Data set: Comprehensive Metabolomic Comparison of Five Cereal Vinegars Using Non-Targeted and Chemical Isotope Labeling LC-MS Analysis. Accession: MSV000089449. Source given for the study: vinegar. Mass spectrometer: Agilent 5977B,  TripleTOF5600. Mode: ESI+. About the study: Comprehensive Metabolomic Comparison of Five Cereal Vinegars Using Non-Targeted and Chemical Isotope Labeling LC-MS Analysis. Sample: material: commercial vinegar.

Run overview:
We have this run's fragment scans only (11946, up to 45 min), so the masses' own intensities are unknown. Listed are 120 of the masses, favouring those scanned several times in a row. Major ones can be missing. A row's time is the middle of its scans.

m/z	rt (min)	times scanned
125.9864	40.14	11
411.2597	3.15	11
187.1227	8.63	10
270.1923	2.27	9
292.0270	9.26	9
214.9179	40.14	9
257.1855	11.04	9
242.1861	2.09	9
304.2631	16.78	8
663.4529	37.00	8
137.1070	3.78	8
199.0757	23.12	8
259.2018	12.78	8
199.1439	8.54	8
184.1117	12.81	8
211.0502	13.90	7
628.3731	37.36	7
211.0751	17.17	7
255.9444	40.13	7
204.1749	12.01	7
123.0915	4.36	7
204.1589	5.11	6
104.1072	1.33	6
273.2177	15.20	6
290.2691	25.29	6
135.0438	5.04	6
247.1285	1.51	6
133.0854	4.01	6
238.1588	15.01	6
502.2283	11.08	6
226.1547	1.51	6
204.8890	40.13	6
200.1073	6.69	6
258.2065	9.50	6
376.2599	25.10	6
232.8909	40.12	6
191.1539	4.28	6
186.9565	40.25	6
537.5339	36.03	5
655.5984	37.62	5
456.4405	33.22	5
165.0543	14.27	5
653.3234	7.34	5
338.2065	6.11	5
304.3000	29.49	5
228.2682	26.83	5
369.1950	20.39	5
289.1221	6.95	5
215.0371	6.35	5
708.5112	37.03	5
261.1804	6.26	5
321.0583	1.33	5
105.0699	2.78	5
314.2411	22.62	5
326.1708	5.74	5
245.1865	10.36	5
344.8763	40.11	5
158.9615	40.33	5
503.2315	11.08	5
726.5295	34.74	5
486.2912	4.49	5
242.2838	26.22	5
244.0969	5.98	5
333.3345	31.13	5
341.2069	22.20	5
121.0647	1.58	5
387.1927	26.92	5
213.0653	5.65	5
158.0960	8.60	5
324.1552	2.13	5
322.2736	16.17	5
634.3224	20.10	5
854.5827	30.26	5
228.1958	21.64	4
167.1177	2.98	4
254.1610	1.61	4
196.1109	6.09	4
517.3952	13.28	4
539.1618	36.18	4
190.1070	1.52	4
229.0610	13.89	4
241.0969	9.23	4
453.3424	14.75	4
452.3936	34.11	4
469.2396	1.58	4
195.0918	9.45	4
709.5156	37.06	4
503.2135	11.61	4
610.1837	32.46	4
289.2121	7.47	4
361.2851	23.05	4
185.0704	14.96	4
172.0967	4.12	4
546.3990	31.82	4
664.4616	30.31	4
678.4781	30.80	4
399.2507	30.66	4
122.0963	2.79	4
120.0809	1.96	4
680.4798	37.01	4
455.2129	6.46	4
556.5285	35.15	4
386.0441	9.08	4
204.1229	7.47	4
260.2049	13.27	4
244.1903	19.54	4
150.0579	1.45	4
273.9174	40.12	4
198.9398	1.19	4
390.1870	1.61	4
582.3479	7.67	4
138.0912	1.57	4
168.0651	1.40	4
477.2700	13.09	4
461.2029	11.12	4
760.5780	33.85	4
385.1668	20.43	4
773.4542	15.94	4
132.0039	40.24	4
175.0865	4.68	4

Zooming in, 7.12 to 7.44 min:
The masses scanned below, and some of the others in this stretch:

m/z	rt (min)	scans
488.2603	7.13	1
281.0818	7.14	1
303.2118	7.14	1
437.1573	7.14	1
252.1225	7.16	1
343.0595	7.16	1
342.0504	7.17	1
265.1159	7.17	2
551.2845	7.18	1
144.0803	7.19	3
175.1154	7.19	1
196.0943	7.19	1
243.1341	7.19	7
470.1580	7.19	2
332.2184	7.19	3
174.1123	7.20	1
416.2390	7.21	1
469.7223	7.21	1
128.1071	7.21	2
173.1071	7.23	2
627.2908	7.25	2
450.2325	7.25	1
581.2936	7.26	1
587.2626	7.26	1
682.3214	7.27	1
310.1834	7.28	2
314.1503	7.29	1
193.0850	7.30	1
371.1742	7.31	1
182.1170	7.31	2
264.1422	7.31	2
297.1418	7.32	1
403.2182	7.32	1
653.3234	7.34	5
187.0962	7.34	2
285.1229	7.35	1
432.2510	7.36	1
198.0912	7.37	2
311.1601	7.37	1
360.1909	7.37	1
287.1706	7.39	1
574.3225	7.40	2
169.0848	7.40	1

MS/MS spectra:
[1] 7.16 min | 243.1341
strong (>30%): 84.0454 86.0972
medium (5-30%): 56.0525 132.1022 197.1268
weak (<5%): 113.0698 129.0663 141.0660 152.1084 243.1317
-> The ion is C11H19N2O4+. Class: Carboxylic acids and derivatives.
Peaks:
  84.0454 C4H6NO+
  86.0972 C5H12N+
  132.1022 C6H14NO2+
  243.1317 precursor

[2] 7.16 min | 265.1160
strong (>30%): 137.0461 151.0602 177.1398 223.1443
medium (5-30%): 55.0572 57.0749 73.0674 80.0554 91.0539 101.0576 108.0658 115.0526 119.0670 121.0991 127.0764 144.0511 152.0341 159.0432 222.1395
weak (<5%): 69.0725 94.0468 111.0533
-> By mass alone: 127.0764 C7H11O2+, 108.0658 C3H10NO3+, 91.0539 C7H7+.

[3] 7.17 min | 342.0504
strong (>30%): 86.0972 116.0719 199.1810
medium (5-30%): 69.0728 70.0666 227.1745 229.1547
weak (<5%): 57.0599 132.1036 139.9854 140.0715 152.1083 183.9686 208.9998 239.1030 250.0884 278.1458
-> By mass alone: 116.0719 C5H10NO2+, 86.0972 C5H12N+. Possible markers: 86.0972 (leucine or isoleucine immonium).

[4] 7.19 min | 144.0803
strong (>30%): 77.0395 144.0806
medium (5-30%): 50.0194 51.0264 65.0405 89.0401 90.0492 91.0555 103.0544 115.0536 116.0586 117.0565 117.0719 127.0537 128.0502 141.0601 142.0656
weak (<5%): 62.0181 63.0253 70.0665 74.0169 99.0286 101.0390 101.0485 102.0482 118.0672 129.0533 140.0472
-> The ion is C10H10N+.
Peaks:
  77.0395 C6H5+
  91.0555 C7H7+
  101.0390 C8H5+
  103.0544 C8H7+
  115.0536 C9H7+
  117.0565 C8H7N+•
  127.0537 C10H7+
  128.0502 C9H6N+
  144.0806 precursor

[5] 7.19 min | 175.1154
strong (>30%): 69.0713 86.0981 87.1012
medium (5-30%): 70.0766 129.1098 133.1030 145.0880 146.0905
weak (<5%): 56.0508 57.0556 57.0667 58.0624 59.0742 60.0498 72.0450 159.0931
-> The ion is C8H16NO3+. The selected precursor is its M+1 isotope peak.

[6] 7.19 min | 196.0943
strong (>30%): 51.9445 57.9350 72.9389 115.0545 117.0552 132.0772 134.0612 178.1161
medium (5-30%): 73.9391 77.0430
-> The ion is C8H15NNaO3+. This ion alone may not settle the call.

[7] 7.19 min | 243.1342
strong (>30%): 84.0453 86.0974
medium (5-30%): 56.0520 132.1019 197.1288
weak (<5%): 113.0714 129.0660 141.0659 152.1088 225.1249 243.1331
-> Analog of Pyroglutamylvaline (CC(C)C(NC(=O)C1CCC(=O)N1)C(=O)O); mass difference +14.0157, +CH2. So [M+H]+ of C11H18N2O4. Reads as one more CH2 (methylated form or homolog). The scaffold is a hypothesis.
Peaks:
  84.0453 C4H6NO+
  86.0974 C5H12N+
  129.0660 C5H9N2O2+
  132.1019 C6H14NO2+
  197.1288 C10H17N2O2+
  225.1249 C11H17N2O3+
  243.1331 precursor

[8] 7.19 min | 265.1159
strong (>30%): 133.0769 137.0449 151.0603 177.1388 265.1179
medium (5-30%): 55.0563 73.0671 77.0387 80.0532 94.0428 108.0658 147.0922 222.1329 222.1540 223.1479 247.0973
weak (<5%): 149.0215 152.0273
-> The ion is C11H18N2NaO4+. Class: Carboxylic acids and derivatives. This ion alone may not settle the call.
Peaks:
  77.0387 C6H5+
  108.0658 C3H10NO3+
  133.0769 C8H9N2+
  147.0922 C9H11N2+
  149.0215 C6H6NaO3+
  265.1179 precursor

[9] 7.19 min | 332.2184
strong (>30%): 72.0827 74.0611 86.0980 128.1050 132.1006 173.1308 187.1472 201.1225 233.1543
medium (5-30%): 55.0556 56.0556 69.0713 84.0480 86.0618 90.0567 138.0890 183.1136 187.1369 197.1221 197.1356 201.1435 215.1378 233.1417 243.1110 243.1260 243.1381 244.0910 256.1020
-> Ion formula probably C15H30N3O5+. A better scan would help confirm this.

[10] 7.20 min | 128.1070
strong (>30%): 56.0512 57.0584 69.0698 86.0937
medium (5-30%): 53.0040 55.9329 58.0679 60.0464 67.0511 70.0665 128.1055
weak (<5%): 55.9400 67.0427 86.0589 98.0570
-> Ion formula probably C7H14NO+. May be an in-source fragment. Much of the strong signal is not assigned to this ion.

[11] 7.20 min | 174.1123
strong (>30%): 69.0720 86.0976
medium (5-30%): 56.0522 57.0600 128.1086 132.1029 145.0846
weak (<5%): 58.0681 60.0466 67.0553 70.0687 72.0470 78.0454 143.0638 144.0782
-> The ion is C8H16NO3+. This ion alone may not settle the call.
Peaks:
  86.0976 C5H12N+
  132.1029 C6H14NO2+

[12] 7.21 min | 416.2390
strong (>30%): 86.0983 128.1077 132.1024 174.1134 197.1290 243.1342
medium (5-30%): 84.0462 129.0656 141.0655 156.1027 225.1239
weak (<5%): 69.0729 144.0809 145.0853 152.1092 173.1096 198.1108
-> Ion C19H34N3O7+, likely [M+H]+ of C19H33N3O7; structure open.
Peaks:
  128.1077 C7H14NO+
  129.0656 C5H9N2O2+
  132.1024 C6H14NO2+
  141.0655 C6H9N2O2+
  144.0809 C10H10N+
  156.1027 C8H14NO2+
  174.1134 C8H16NO3+
  197.1290 C10H17N2O2+
  225.1239 C11H17N2O3+
  243.1342 C11H19N2O4+

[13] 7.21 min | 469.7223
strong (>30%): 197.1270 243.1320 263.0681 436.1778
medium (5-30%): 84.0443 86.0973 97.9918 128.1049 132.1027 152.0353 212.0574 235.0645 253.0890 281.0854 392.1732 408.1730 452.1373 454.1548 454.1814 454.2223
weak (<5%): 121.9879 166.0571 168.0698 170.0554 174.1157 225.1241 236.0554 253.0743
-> By mass alone: 132.1027 C6H14NO2+, 86.0973 C5H12N+, 84.0443 C4H6NO+. Possible markers: 86.0973 (leucine or isoleucine immonium).

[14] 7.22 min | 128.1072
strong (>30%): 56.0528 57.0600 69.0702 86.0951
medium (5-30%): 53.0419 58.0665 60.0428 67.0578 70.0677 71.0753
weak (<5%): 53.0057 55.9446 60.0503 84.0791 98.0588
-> Ion formula probably C7H14NO+. May be an in-source fragment.

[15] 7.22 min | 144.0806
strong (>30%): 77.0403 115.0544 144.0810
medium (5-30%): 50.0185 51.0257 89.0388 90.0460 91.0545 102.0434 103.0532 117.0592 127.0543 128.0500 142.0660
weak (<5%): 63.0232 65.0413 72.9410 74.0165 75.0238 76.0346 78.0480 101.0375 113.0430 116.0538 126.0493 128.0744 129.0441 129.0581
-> The ion is C10H10N+. May be an in-source fragment.

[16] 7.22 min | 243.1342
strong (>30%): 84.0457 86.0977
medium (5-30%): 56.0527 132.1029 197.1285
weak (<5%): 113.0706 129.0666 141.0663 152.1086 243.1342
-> The ion is C11H19N2O4+. Class: Carboxylic acids and derivatives.
Peaks:
  84.0457 C4H6NO+
  86.0977 C5H12N+
  132.1029 C6H14NO2+
  197.1285 C10H17N2O2+
  243.1342 precursor

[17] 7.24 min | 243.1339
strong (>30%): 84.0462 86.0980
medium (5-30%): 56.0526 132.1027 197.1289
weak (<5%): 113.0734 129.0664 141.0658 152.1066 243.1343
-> Precursor loses CH2O2 to 197.1289. By mass alone: 132.1027 C6H14NO2+.

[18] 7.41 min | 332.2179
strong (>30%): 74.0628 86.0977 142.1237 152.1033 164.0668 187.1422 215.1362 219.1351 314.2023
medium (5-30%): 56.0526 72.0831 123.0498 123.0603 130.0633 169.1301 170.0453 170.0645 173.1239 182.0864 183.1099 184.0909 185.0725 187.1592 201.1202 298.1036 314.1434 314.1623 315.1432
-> Ion formula probably C15H30N3O5+.

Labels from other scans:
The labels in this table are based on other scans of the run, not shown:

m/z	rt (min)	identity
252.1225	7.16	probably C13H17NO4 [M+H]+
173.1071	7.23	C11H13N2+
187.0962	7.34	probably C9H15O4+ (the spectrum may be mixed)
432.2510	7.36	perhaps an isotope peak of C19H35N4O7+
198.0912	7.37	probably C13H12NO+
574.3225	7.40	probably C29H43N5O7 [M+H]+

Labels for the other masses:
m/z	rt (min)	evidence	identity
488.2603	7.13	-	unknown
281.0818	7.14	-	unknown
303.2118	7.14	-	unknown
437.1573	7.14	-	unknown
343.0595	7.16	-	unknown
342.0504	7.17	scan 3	unknown
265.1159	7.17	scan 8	probably C11H18N2NaO4+
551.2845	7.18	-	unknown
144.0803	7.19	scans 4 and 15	C10H10N+
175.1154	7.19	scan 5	perhaps an isotope peak of C8H16NO3+
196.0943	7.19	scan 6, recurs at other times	probably C8H15NNaO3+ (perhaps background, or a peak's tail)
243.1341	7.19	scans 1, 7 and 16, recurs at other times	probably C11H18N2O4 [M+H]+ (perhaps background, or a peak's tail)
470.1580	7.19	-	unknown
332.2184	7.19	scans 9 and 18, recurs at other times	tentatively C15H30N3O5+ (perhaps background, or a peak's tail)
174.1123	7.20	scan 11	probably C8H16NO3+
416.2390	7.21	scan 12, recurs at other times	probably C19H33N3O7 [M+H]+ (perhaps background, or a peak's tail)
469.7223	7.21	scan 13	unknown
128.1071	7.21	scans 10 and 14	tentatively C7H14NO+ (the spectrum may be mixed)
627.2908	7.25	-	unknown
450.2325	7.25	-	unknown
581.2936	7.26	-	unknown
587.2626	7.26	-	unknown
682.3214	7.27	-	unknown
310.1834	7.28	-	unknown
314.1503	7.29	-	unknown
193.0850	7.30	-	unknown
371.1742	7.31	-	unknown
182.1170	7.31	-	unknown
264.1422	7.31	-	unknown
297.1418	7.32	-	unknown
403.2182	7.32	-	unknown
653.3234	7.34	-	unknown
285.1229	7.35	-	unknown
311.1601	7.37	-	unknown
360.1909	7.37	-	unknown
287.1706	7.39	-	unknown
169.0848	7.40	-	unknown